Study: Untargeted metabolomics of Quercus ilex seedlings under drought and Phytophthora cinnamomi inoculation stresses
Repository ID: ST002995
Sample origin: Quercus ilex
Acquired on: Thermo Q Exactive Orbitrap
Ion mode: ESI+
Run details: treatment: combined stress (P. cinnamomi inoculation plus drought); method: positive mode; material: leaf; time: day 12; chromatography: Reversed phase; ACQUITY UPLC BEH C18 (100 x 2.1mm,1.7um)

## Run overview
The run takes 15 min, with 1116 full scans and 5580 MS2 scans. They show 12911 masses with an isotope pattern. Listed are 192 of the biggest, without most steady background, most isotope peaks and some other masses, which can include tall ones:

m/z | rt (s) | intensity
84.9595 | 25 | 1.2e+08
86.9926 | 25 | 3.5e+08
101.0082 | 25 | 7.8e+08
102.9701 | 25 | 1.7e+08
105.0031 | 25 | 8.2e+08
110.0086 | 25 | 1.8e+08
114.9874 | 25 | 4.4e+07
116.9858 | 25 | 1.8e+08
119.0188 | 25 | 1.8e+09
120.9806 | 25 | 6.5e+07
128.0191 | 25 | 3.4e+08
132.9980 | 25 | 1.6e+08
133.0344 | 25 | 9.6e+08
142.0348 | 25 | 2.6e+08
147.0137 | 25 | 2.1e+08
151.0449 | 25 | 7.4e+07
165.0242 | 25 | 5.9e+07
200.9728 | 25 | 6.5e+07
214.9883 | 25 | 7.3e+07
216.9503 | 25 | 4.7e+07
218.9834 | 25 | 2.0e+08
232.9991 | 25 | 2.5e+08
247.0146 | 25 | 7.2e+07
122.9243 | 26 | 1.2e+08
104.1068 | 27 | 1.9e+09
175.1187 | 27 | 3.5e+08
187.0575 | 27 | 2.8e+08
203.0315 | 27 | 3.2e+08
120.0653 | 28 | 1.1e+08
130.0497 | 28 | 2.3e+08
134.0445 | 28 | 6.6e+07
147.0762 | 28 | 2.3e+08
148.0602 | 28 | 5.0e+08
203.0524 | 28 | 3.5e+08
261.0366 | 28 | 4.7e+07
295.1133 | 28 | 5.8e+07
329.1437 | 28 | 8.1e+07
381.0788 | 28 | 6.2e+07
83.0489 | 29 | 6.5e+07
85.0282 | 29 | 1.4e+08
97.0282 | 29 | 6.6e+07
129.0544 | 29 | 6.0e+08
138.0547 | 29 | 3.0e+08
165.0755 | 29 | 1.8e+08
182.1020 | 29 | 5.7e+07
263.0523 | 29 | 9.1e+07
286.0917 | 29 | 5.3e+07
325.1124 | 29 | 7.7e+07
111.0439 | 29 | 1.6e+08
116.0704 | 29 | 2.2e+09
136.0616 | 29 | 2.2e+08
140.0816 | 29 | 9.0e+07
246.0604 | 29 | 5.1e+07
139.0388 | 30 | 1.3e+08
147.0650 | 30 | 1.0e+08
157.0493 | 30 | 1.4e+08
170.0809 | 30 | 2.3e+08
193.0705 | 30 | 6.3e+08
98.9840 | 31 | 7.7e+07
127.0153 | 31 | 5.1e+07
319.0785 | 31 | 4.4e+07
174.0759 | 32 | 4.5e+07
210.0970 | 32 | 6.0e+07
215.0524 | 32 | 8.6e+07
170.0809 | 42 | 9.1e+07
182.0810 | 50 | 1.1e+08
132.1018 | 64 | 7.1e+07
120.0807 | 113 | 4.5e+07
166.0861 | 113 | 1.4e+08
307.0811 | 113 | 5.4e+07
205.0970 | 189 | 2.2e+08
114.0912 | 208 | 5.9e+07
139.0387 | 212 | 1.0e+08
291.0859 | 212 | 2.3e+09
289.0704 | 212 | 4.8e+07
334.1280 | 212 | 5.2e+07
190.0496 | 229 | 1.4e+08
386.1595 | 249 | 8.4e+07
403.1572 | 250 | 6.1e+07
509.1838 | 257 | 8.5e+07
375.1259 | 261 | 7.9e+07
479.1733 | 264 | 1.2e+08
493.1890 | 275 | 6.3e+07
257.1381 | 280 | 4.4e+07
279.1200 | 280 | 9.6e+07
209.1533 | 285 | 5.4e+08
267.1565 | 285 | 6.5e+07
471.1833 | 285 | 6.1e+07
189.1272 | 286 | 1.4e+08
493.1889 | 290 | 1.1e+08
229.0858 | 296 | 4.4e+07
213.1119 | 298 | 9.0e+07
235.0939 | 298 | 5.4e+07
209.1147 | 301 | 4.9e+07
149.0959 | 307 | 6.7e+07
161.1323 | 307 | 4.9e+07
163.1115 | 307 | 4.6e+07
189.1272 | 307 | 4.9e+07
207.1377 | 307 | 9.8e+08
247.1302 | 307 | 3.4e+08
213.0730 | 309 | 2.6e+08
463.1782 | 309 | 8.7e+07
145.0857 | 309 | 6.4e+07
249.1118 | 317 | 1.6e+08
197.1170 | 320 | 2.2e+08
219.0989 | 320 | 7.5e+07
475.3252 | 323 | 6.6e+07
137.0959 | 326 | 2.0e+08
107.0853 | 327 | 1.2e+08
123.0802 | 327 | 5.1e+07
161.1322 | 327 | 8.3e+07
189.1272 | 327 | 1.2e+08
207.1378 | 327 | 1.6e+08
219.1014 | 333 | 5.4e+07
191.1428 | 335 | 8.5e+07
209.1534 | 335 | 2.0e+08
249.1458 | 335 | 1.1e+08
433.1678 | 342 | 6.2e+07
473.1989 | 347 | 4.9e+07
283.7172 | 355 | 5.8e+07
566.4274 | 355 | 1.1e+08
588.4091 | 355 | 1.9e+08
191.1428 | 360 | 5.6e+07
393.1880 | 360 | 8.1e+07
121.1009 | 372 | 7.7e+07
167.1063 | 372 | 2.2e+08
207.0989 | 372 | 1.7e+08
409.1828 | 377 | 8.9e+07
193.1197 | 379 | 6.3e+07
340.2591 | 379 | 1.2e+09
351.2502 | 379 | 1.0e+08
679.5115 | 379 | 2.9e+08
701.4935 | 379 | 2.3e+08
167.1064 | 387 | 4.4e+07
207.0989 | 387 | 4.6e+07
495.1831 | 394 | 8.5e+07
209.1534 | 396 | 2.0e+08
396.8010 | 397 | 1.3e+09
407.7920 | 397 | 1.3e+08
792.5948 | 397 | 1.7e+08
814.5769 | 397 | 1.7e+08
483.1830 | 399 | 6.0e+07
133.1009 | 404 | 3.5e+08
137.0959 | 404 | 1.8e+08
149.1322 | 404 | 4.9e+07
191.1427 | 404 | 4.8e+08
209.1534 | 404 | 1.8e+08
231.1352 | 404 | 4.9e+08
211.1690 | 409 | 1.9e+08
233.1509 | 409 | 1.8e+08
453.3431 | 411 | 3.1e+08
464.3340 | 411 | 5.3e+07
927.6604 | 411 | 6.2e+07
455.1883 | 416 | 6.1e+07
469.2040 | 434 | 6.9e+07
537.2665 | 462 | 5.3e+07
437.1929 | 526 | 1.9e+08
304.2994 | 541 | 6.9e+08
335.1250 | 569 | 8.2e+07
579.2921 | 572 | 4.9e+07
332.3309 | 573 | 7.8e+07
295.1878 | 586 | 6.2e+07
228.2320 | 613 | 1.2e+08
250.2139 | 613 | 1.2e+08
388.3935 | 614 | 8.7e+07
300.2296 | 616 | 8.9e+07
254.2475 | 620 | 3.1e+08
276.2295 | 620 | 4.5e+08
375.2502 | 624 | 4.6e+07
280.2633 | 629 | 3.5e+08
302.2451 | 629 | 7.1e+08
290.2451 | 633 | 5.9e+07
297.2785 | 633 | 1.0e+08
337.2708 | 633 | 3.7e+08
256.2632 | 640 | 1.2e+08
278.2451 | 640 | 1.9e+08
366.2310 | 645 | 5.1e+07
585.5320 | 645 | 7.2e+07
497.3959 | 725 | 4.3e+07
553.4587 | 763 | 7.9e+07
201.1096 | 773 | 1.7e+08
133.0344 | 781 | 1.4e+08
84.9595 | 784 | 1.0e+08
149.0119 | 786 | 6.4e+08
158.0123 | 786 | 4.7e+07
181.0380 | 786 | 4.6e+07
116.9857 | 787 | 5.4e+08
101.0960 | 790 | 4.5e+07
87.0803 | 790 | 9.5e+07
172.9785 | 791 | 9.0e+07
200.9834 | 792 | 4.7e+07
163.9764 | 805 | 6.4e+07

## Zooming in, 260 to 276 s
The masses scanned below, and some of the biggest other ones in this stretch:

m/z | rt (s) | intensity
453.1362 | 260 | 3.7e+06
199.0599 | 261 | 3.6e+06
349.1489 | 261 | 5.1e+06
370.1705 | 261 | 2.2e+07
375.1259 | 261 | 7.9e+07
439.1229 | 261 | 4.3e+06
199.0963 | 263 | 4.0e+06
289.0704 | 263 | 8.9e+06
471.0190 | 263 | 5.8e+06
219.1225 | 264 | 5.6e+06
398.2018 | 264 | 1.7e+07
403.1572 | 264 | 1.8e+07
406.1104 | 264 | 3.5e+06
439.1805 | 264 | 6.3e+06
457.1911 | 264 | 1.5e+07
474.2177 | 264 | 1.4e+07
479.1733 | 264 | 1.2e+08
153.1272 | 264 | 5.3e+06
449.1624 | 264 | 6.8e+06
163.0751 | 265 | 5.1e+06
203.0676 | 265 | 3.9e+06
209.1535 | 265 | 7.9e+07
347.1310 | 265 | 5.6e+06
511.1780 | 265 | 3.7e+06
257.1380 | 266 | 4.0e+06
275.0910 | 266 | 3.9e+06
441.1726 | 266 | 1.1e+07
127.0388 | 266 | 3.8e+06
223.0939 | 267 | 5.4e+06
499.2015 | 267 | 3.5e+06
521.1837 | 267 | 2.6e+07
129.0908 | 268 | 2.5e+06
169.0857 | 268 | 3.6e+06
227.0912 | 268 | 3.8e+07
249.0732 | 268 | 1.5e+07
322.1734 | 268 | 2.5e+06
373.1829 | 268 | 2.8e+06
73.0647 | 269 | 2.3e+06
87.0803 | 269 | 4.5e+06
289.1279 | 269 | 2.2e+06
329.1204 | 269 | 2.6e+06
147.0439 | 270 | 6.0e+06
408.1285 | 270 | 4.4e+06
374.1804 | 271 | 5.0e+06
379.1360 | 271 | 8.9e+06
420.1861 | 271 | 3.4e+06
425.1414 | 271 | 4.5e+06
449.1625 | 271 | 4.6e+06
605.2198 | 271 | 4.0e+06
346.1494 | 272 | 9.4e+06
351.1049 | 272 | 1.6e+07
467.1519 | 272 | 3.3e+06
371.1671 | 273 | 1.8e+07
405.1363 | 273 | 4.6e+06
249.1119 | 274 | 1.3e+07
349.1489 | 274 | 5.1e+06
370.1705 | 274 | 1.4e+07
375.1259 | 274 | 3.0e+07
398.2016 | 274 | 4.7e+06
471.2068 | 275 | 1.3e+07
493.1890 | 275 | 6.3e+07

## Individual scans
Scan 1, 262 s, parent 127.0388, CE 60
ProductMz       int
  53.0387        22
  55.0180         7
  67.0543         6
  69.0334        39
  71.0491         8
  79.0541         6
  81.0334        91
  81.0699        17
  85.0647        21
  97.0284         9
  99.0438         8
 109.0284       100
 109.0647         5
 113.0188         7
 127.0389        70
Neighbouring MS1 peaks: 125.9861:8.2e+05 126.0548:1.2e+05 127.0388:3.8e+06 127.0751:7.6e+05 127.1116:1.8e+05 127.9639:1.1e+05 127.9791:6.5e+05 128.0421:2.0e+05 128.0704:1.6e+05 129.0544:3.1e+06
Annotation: Ion formula C6H7O3+; adduct and structure open. Class: Organooxygen compounds.
Fragment ions:
- m/z 53.0387 C4H5+
- m/z 55.0180 C3H3O+
- m/z 69.0334 C4H5O+
- m/z 71.0491 C4H7O+
- m/z 81.0334 C5H5O+
- m/z 97.0284 C5H5O2+
- m/z 99.0438 C5H7O2+
- m/z 109.0284 C6H5O2+
- m/z 127.0389 precursor

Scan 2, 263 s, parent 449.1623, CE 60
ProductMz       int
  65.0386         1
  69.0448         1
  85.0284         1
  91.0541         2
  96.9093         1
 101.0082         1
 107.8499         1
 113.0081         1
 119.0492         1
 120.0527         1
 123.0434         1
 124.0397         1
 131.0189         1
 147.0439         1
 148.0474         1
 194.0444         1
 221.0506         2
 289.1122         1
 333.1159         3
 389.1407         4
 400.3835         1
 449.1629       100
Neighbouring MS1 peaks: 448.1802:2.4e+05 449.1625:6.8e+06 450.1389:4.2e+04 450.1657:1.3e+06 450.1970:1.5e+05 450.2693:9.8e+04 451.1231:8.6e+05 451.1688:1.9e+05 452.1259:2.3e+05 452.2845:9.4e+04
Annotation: Best ion formula, uncertain: C17H30NaO12+.
Fragment ions:
- m/z 65.0386 C5H5+
- m/z 85.0284 C4H5O2+
- m/z 91.0541 C7H7+
- m/z 119.0492 C8H7O+
- m/z 123.0434 C7H7O2+
- m/z 147.0439 C9H7O2+
- m/z 289.1122 C9H21O10+
- m/z 333.1159 C12H22NaO9+
- m/z 389.1407 C15H26NaO10+
- m/z 449.1629 precursor

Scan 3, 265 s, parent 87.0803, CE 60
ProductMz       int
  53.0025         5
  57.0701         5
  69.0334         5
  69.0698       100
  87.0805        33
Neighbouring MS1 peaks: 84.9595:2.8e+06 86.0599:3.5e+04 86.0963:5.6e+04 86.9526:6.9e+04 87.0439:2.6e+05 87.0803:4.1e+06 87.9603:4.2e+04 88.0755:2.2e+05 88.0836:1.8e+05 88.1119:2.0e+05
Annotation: C5H11O+; most likely C5H10O as [M+H]+. No structure assigned.
Possible structures for C5H10O [M+H]+ (probability):
- Cyclopentanol, OC1CCCC1 (25%)
- 2-Methyltetrahydrofuran, CC1CCCO1 (5%)
- Isoprenol, C=C(C)CCO (4%)
- Tetrahydropyran, C1CCOCC1 (3%)
- not listed (63%)
Fragment ions:
- m/z 57.0701 C4H9+
- m/z 69.0698 C5H9+
- m/z 87.0805 precursor

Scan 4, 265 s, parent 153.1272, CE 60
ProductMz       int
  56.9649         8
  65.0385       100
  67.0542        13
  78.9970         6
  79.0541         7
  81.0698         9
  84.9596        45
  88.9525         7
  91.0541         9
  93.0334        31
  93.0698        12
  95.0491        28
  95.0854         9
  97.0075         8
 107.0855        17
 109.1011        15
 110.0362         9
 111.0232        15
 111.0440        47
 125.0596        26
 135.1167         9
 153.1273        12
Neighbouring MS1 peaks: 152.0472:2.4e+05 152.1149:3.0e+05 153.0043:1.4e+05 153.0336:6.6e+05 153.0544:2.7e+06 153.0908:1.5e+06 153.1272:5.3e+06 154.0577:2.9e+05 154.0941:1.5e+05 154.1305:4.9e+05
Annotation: Ion formula C10H17O+; adduct and structure open.
Fragment ions:
- m/z 65.0385 C5H5+
- m/z 67.0542 C5H7+
- m/z 79.0541 C6H7+
- m/z 81.0698 C6H9+
- m/z 91.0541 C7H7+
- m/z 93.0698 C7H9+
- m/z 95.0491 C6H7O+
- m/z 95.0854 C7H11+
- m/z 107.0855 C8H11+
- m/z 109.1011 C8H13+
- m/z 135.1167 C10H15+
- m/z 153.1273 precursor

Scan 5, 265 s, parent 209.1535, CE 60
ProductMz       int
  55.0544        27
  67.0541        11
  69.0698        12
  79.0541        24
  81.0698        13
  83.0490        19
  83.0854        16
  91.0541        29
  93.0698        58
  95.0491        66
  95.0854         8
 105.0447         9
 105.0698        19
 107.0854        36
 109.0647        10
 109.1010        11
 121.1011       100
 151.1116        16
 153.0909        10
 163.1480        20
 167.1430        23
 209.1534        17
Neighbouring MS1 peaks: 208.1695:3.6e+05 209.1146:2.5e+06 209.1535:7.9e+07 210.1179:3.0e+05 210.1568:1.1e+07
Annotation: Ion formula C13H21O2+; adduct and structure open.
Fragment ions:
- m/z 55.0544 C4H7+
- m/z 67.0541 C5H7+
- m/z 69.0698 C5H9+
- m/z 79.0541 C6H7+
- m/z 81.0698 C6H9+
- m/z 83.0490 C5H7O+
- m/z 83.0854 C6H11+
- m/z 91.0541 C7H7+
- m/z 93.0698 C7H9+
- m/z 95.0491 C6H7O+
- m/z 95.0854 C7H11+
- m/z 105.0698 C8H9+
- m/z 107.0854 C8H11+
- m/z 109.0647 C7H9O+
- m/z 109.1010 C8H13+
- m/z 121.1011 C9H13+
- m/z 151.1116 C10H15O+
- m/z 153.0909 C9H13O2+
- m/z 163.1480 C12H19+
- m/z 167.1430 C11H19O+
- m/z 209.1534 precursor

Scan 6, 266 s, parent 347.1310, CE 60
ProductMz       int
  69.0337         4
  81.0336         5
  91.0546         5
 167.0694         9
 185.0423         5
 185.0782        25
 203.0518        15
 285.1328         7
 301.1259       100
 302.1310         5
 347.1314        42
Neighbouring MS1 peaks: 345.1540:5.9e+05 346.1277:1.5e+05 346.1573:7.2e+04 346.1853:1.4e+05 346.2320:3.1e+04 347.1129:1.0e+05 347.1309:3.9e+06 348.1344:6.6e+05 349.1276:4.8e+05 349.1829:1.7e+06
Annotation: C13H24NaO9+; most likely C13H24O9 as [M+Na]+. No structure assigned.
Possible structures for C13H24O9 [M+Na]+ (probability):
- O=C(O)C(O)CCCCCOC1OC(CO)C(O)C(O)C1O (in silico) (11%)
- not listed (89%)
Fragment ions:
- m/z 69.0337 C4H5O+
- m/z 81.0336 C5H5O+
- m/z 91.0546 C7H7+
- m/z 167.0694 C9H11O3+
- m/z 185.0423 C6H10NaO5+
- m/z 185.0782 C7H14NaO4+
- m/z 203.0518 C6H12NaO6+
- m/z 301.1259 C12H22NaO7+
- m/z 347.1314 precursor

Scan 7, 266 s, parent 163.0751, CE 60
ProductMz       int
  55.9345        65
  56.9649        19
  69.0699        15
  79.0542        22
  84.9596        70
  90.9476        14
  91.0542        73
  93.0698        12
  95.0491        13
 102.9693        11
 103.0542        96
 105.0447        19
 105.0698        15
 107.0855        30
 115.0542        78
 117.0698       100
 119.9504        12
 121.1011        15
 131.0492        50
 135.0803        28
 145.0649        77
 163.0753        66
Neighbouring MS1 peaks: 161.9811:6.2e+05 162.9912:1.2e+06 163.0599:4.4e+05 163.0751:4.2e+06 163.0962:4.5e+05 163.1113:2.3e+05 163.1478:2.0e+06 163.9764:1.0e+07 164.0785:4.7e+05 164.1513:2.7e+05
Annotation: Ion formula C10H11O2+; adduct and structure open.
Fragment ions:
- m/z 79.0542 C6H7+
- m/z 91.0542 C7H7+
- m/z 93.0698 C7H9+
- m/z 95.0491 C6H7O+
- m/z 103.0542 C8H7+
- m/z 105.0698 C8H9+
- m/z 107.0855 C8H11+
- m/z 115.0542 C9H7+
- m/z 117.0698 C9H9+
- m/z 131.0492 C9H7O+
- m/z 135.0803 C9H11O+
- m/z 145.0649 C10H9O+
- m/z 163.0753 precursor

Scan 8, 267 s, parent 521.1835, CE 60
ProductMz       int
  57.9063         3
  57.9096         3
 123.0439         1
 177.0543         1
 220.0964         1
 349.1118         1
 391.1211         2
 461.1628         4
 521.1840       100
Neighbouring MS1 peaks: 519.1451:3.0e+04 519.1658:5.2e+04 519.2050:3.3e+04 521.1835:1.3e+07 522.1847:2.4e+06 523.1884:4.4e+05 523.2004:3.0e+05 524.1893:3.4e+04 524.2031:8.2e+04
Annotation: C20H34NaO14+; most likely C20H34O14 as [M+Na]+. No structure assigned. Class: Organooxygen compounds.
Fragment ions:
- m/z 123.0439 C7H7O2+
- m/z 177.0543 C10H9O3+
- m/z 349.1118 C14H21O10+
- m/z 391.1211 C14H24NaO11+
- m/z 461.1628 C18H30NaO12+
- m/z 521.1840 precursor

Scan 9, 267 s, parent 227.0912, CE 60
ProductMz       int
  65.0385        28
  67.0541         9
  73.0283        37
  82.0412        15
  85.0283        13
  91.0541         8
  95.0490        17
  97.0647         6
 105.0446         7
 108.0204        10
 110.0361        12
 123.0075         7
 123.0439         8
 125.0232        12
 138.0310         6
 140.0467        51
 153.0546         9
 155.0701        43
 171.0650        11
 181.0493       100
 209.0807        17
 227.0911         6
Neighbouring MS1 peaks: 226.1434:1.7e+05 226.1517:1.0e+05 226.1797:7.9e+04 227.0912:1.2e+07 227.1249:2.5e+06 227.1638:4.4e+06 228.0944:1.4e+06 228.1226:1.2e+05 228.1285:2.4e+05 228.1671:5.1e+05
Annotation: Tentatively COc1cc(C(=O)CCO)cc(OC)c1O (C11H14O5, [M+H]+).
Possible structures for C11H14O5 [M+H]+ (probability):
- COc1cc(C(=O)CCO)cc(OC)c1O (57%)
- not listed (43%)
Fragment ions:
- m/z 65.0385 C5H5+
- m/z 67.0541 C5H7+
- m/z 73.0283 C3H5O2+
- m/z 85.0283 C4H5O2+
- m/z 91.0541 C7H7+
- m/z 95.0490 C6H7O+
- m/z 97.0647 C6H9O+
- m/z 108.0204 C6H4O2+•
- m/z 110.0361 C6H6O2+•
- m/z 123.0439 C7H7O2+
- m/z 125.0232 C6H5O3+
- m/z 140.0467 C7H8O3+•
- m/z 153.0546 C8H9O3+
- m/z 155.0701 C8H11O3+
- m/z 171.0650 C8H11O4+
- m/z 181.0493 C9H9O4+
- m/z 209.0807 C11H13O4+
- m/z 227.0911 precursor

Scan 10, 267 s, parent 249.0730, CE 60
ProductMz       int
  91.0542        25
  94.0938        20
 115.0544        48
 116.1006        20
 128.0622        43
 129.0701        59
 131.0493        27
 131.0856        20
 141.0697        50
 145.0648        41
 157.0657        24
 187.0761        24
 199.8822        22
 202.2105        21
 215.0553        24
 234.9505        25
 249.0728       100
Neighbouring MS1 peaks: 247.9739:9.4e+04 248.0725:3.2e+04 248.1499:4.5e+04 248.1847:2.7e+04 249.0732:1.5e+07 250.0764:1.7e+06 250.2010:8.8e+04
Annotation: Comes out with scan 9, and together they fit one molecule, C11H14O5, as [M+H]+ there and [M+Na]+ here. Tentatively COc1cc(C(=O)CCO)cc(OC)c1O (C11H14O5, [M+Na]+). Class: Organooxygen compounds. Another ion of the same compound would help confirm this.
Fragment ions:
- m/z 91.0542 C7H7+
- m/z 115.0544 C9H7+
- m/z 128.0622 C10H8+•
- m/z 129.0701 C10H9+
- m/z 131.0493 C9H7O+
- m/z 131.0856 C10H11+
- m/z 145.0648 C10H9O+
- m/z 157.0657 C11H9O+
- m/z 249.0728 precursor

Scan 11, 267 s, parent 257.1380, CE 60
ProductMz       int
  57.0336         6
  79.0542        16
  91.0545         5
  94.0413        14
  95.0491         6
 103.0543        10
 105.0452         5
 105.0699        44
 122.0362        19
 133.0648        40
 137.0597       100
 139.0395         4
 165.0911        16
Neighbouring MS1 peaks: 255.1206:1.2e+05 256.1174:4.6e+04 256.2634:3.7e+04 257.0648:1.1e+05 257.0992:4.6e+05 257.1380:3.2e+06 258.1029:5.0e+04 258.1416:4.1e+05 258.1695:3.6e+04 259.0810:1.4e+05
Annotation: C13H21O5+; most likely C13H20O5 as [M+H]+. No structure assigned.
Possible structures for C13H20O5 [M+H]+ (probability):
- 2-[4-(3-Hydroxypropyl)-2-methoxyphenoxy]-1,3-propanediol, COc1cc(CCCO)ccc1OC(CO)CO (50%)
- not listed (50%)
Fragment ions:
- m/z 57.0336 C3H5O+
- m/z 79.0542 C6H7+
- m/z 91.0545 C7H7+
- m/z 94.0413 C6H6O+•
- m/z 95.0491 C6H7O+
- m/z 103.0543 C8H7+
- m/z 105.0699 C8H9+
- m/z 122.0362 C7H6O2+•
- m/z 133.0648 C9H9O+
- m/z 137.0597 C8H9O2+
- m/z 139.0395 C7H7O3+
- m/z 165.0911 C10H13O2+

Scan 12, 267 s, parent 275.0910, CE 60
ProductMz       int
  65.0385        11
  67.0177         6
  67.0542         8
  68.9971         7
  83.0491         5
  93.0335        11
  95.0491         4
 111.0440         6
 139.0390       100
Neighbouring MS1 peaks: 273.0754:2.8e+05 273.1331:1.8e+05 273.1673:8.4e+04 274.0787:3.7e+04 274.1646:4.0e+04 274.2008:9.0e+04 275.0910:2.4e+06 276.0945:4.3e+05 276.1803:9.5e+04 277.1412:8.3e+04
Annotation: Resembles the [M+H]+ spectrum of teadenol A (C=C1C=C(C(=O)O)OC2Cc3c(O)cc(O)cc3OC12, m/z 277.0707); the precursor differs by +CH2 -O. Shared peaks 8, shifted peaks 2. Formula C15H14O5, [M+H]+. The link is tentative.
Fragment ions:
- m/z 65.0385 C5H5+
- m/z 67.0177 C4H3O+
- m/z 67.0542 C5H7+
- m/z 68.9971 C3HO2+
- m/z 93.0335 C6H5O+
- m/z 95.0491 C6H7O+
- m/z 111.0440 C6H7O2+
- m/z 139.0390 C7H7O3+

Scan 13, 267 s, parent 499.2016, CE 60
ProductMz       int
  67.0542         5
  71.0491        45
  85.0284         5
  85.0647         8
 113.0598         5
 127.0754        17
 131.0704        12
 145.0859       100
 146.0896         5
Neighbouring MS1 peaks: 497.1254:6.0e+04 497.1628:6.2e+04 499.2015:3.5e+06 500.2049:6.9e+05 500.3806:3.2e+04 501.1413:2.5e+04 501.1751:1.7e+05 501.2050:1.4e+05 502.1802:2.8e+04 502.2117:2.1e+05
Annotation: Appears at about the same time as scan 8, and the two masses fit one molecule, C20H34O14, as [M+Na]+ there and [M+H]+ here. The ion is then C20H35O14+.
Fragment ions:
- m/z 67.0542 C5H7+
- m/z 71.0491 C4H7O+
- m/z 85.0284 C4H5O2+
- m/z 85.0647 C5H9O+
- m/z 113.0598 C6H9O2+
- m/z 127.0754 C7H11O2+
- m/z 131.0704 C6H11O3+
- m/z 145.0859 C7H13O3+

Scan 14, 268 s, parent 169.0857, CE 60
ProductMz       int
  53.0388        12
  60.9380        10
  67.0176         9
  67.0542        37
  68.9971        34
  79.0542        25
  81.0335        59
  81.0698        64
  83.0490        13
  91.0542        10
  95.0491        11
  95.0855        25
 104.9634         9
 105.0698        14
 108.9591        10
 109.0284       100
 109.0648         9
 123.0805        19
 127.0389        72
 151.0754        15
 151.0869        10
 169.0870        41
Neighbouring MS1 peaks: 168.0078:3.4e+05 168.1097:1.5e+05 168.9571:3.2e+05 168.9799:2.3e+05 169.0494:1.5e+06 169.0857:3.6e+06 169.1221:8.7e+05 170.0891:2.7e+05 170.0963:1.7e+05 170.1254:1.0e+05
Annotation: C9H13O3+; most likely C9H12O3 as [M+H]+. No structure assigned.
Fragment ions:
- m/z 53.0388 C4H5+
- m/z 67.0176 C4H3O+
- m/z 67.0542 C5H7+
- m/z 68.9971 C3HO2+
- m/z 79.0542 C6H7+
- m/z 81.0335 C5H5O+
- m/z 81.0698 C6H9+
- m/z 83.0490 C5H7O+
- m/z 91.0542 C7H7+
- m/z 95.0491 C6H7O+
- m/z 95.0855 C7H11+
- m/z 105.0698 C8H9+
- m/z 109.0284 C6H5O2+
- m/z 109.0648 C7H9O+
- m/z 123.0805 C8H11O+
- m/z 127.0389 C6H7O3+
- m/z 151.0754 C9H11O2+
- m/z 169.0870 precursor

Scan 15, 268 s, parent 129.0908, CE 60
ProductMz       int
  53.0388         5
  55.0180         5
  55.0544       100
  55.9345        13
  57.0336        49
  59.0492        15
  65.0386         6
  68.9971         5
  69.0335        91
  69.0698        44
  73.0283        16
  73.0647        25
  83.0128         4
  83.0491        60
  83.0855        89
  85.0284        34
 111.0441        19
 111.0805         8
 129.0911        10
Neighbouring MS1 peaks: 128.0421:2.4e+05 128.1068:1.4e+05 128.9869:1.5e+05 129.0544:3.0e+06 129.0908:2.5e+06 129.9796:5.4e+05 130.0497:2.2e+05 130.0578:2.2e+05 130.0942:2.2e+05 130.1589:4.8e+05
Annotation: C7H13O2+; most likely C7H12O2 as [M+H]+. No structure assigned. This scan alone may not settle the call. The spectrum may be mixed.
Fragment ions:
- m/z 53.0388 C4H5+
- m/z 55.0180 C3H3O+
- m/z 55.0544 C4H7+
- m/z 57.0336 C3H5O+
- m/z 59.0492 C3H7O+
- m/z 65.0386 C5H5+
- m/z 69.0335 C4H5O+
- m/z 69.0698 C5H9+
- m/z 73.0283 C3H5O2+
- m/z 73.0647 C4H9O+
- m/z 83.0491 C5H7O+
- m/z 83.0855 C6H11+
- m/z 85.0284 C4H5O2+
- m/z 111.0805 C7H11O+
- m/z 129.0911 precursor

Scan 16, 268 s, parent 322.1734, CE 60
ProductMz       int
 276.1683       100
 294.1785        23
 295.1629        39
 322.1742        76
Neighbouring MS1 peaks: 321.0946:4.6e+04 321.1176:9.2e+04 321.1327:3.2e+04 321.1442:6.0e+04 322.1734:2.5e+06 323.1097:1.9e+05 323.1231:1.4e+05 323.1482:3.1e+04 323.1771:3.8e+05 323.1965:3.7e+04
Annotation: C14H25N3NaO4+; most likely C14H25N3O4 as [M+Na]+. No structure assigned.
Fragment ions:
- m/z 276.1683 C13H23N3NaO2+
- m/z 294.1785 C13H25N3NaO3+
- m/z 295.1629 C13H24N2NaO4+
- m/z 322.1742 precursor

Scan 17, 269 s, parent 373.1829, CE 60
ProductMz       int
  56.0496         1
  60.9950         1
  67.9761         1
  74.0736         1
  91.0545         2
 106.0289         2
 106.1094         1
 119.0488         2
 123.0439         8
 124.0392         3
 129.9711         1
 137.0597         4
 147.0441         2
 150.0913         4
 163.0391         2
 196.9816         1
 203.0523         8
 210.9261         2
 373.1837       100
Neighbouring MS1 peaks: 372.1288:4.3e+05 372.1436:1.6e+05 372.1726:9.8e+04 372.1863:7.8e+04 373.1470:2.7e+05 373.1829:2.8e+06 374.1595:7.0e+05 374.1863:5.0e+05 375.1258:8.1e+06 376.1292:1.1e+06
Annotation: Fragments with one fitting formula: 150.0913 C9H12NO+, 137.0597 C8H9O2+, 124.0392 C6H6NO2+, 123.0439 C7H7O2+, 119.0488 C8H7O+, 91.0545 C7H7+, 56.0496 C3H6N+. Commonly read as 91.0545 (benzyl or tropylium), though other structures fit. No confident formula. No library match.

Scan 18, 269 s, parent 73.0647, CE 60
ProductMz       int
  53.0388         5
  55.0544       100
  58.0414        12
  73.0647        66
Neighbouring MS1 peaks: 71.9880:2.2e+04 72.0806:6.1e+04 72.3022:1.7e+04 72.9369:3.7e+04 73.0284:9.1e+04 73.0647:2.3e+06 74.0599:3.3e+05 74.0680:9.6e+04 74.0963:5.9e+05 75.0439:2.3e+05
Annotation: C4H9O+; most likely C4H8O as [M+H]+. No structure assigned. Class: Organooxygen compounds.
Possible structures for C4H8O [M+H]+ (probability):
- Butanone, CCC(C)=O (30%)
- 2-methylpropanal, CC(C)C=O (11%)
- not listed (59%)
Fragment ions:
- m/z 55.0544 C4H7+
- m/z 73.0647 precursor

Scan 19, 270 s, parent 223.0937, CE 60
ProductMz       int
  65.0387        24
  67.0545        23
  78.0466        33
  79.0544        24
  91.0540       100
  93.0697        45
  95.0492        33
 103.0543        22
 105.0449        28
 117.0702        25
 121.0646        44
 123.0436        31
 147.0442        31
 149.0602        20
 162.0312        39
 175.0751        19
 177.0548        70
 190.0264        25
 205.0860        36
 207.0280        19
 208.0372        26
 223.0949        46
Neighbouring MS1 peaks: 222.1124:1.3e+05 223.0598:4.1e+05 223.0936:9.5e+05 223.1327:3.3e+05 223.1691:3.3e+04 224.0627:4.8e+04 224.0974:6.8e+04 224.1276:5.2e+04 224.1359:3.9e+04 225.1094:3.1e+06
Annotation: C10H16NaO4+; most likely C10H16O4 as [M+Na]+. No structure assigned. This scan alone may not settle the call.
Fragment ions:
- m/z 65.0387 C5H5+
- m/z 67.0545 C5H7+
- m/z 78.0466 C6H6+•
- m/z 79.0544 C6H7+
- m/z 91.0540 C7H7+
- m/z 93.0697 C7H9+
- m/z 95.0492 C6H7O+
- m/z 103.0543 C8H7+
- m/z 117.0702 C9H9+
- m/z 121.0646 C8H9O+
- m/z 123.0436 C7H7O2+
- m/z 149.0602 C9H9O2+
- m/z 223.0949 precursor

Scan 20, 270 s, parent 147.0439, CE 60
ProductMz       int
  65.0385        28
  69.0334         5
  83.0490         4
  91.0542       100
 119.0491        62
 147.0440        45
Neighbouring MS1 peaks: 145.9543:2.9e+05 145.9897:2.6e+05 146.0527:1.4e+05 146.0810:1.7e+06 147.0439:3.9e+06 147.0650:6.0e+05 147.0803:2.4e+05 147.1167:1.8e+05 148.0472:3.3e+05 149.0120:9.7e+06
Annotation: Ion formula C9H7O2+; adduct and structure open. Possibly formed in the source.
Fragment ions:
- m/z 65.0385 C5H5+
- m/z 91.0542 C7H7+
- m/z 119.0491 C8H7O+
- m/z 147.0440 precursor

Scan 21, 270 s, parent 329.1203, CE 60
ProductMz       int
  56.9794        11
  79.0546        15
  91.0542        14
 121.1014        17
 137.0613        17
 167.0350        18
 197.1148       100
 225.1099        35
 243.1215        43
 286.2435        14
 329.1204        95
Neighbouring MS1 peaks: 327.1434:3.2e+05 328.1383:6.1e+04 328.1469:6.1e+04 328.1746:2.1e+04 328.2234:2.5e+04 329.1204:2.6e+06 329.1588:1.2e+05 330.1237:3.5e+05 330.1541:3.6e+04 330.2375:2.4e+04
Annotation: C13H22NaO8+; most likely C13H22O8 as [M+Na]+. No structure assigned.
Fragment ions:
- m/z 79.0546 C6H7+
- m/z 91.0542 C7H7+
- m/z 121.1014 C9H13+
- m/z 197.1148 C9H18NaO3+
- m/z 225.1099 C10H18NaO4+
- m/z 329.1204 precursor

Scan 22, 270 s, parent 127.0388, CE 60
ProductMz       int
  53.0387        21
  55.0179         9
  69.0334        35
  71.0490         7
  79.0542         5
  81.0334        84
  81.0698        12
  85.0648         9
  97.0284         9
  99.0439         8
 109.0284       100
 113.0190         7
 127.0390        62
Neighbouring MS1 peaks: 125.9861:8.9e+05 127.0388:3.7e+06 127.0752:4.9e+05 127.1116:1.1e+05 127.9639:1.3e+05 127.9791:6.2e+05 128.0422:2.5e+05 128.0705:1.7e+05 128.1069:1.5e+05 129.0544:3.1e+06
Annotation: Ion formula C6H7O3+; adduct and structure open. Class: Organooxygen compounds.
Fragment ions:
- m/z 53.0387 C4H5+
- m/z 55.0179 C3H3O+
- m/z 69.0334 C4H5O+
- m/z 71.0490 C4H7O+
- m/z 81.0334 C5H5O+
- m/z 97.0284 C5H5O2+
- m/z 99.0439 C5H7O2+
- m/z 109.0284 C6H5O2+
- m/z 127.0390 precursor

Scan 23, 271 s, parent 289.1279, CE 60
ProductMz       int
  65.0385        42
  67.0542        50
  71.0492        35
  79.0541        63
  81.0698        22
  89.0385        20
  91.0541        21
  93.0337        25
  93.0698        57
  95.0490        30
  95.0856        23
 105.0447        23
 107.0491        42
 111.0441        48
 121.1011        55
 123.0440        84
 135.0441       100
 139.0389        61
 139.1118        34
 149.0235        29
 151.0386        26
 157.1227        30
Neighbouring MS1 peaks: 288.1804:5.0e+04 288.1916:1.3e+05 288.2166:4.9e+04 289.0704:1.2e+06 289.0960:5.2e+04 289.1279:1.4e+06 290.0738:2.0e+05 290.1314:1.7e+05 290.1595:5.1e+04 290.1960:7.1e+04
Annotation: C13H21O7+; most likely C13H20O7 as [M+H]+. No structure assigned.
Fragment ions:
- m/z 65.0385 C5H5+
- m/z 67.0542 C5H7+
- m/z 71.0492 C4H7O+
- m/z 79.0541 C6H7+
- m/z 81.0698 C6H9+
- m/z 89.0385 C7H5+
- m/z 91.0541 C7H7+
- m/z 93.0337 C6H5O+
- m/z 93.0698 C7H9+
- m/z 95.0490 C6H7O+
- m/z 95.0856 C7H11+
- m/z 107.0491 C7H7O+
- m/z 111.0441 C6H7O2+
- m/z 121.1011 C9H13+
- m/z 123.0440 C7H7O2+
- m/z 135.0441 C8H7O2+
- m/z 139.0389 C7H7O3+
- m/z 139.1118 C9H15O+
- m/z 149.0235 C8H5O3+
- m/z 151.0386 C8H7O3+
- m/z 157.1227 C9H17O2+

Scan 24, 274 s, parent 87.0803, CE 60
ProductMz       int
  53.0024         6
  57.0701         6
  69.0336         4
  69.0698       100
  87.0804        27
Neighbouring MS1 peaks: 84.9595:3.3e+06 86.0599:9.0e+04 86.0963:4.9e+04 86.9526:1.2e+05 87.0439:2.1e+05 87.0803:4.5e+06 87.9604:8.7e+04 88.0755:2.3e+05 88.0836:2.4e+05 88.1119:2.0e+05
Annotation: C5H11O+; most likely C5H10O as [M+H]+. No structure assigned.
Possible structures for C5H10O [M+H]+ (probability):
- Cyclopentanol, OC1CCCC1 (25%)
- 2-Methyltetrahydrofuran, CC1CCCO1 (5%)
- Isoprenol, C=C(C)CCO (4%)
- Tetrahydropyran, C1CCOCC1 (3%)
- not listed (63%)
Fragment ions:
- m/z 57.0701 C4H9+
- m/z 69.0698 C5H9+
- m/z 87.0804 precursor

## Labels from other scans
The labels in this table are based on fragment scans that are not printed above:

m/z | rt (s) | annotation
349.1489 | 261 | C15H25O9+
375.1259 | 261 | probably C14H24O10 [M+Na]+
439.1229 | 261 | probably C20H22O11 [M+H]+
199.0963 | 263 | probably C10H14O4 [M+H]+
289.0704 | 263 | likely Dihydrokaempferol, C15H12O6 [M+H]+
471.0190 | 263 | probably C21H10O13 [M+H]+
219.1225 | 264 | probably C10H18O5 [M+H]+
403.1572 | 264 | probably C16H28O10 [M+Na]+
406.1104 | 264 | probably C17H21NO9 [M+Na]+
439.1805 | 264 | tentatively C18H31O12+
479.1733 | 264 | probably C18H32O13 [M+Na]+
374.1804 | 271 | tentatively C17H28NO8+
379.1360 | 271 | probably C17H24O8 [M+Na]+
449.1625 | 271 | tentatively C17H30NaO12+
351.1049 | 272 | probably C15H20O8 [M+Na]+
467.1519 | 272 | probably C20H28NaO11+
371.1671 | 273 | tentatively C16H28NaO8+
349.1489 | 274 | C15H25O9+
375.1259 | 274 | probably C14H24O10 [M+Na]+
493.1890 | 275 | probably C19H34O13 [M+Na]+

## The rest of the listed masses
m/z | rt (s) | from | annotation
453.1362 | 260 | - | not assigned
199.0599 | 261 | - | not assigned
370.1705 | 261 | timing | probably [M+NH4]+ of the molecule that gives 375.1259 (C14H24O10)
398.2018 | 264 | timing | probably [M+NH4]+ of the molecule that gives 403.1572 (C16H28O10)
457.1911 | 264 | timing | probably [M+H]+ of the molecule that gives 479.1733 (C18H32O13)
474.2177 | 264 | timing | probably [M+NH4]+ of the molecule that gives 479.1733 (C18H32O13)
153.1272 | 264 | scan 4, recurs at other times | C10H17O+ (perhaps background, or a peak's tail)
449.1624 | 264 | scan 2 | tentatively C17H30NaO12+
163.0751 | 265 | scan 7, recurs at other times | C10H11O2+ (perhaps background, or a peak's tail)
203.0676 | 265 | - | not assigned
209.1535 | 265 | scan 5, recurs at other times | C13H21O2+ (perhaps background, or a peak's tail)
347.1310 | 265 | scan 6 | probably C13H24O9 [M+Na]+
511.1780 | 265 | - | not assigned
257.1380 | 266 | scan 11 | probably C13H20O5 [M+H]+
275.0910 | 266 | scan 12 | probably C15H14O5 [M+H]+
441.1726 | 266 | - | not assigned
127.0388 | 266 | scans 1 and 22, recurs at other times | C6H7O3+ (perhaps background, or a peak's tail)
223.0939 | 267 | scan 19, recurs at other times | probably C10H16O4 [M+Na]+ (perhaps background, or a peak's tail)
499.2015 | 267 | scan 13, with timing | probably [M+H]+ of the molecule that gives 521.1837 (C20H34O14)
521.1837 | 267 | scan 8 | probably C20H34O14 [M+Na]+
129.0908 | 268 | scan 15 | probably C7H12O2 [M+H]+ (the spectrum may be mixed)
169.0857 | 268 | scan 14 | probably C9H12O3 [M+H]+
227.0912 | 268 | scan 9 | tentatively COc1cc(C(=O)CCO)cc(OC)c1O, C11H14O5 [M+H]+
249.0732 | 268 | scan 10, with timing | probably [M+Na]+ of the molecule that gives 227.0912 (tentatively COc1cc(C(=O)CCO)cc(OC)c1O)
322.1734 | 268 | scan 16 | probably C14H25N3O4 [M+Na]+
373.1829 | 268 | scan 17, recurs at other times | not assigned (perhaps background, or a peak's tail)
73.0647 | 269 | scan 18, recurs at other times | probably C4H8O [M+H]+ (perhaps background, or a peak's tail)
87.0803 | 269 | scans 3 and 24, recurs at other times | probably C5H10O [M+H]+ (perhaps background, or a peak's tail)
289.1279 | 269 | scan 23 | probably C13H20O7 [M+H]+
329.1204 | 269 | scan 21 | probably C13H22O8 [M+Na]+
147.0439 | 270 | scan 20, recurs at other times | C9H7O2+ (perhaps background, or a peak's tail)
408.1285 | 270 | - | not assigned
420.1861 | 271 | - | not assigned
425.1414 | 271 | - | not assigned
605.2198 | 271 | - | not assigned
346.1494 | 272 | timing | probably [M+NH4]+ of the molecule that gives 351.1049 (C15H20O8)
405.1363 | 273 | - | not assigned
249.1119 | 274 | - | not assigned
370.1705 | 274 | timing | probably [M+NH4]+ of the molecule that gives 375.1259 (C14H24O10)
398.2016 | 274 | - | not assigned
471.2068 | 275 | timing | probably [M+H]+ of the molecule that gives 493.1890 (C19H34O13)

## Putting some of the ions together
- At 261 s, 2 masses probably come from one molecule, C14H24O10: 375.1259 [M+Na]+ and 370.1705 [M+NH4]+.
- At 264 s, 3 masses probably come from one molecule, C18H32O13: 479.1733 [M+Na]+, 457.1911 [M+H]+ and 474.2177 [M+NH4]+.
- At 264 s, 2 masses probably come from one molecule, C16H28O10: 403.1572 [M+Na]+ and 398.2018 [M+NH4]+.
- At 267 s, 2 masses probably come from one molecule, C20H34O14: 521.1837 [M+Na]+ and 499.2015 [M+H]+.
- At 268 s, 2 masses probably come from one molecule, tentatively COc1cc(C(=O)CCO)cc(OC)c1O (C11H14O5): 227.0912 [M+H]+ and 249.0732 [M+Na]+.
- At 272 s, 2 masses probably come from one molecule, C15H20O8: 351.1049 [M+Na]+ and 346.1494 [M+NH4]+.
- At 274 s, 2 masses probably come from one molecule, C14H24O10: 375.1259 [M+Na]+ and 370.1705 [M+NH4]+.
- At 275 s, 2 masses probably come from one molecule, C19H34O13: 493.1890 [M+Na]+ and 471.2068 [M+H]+.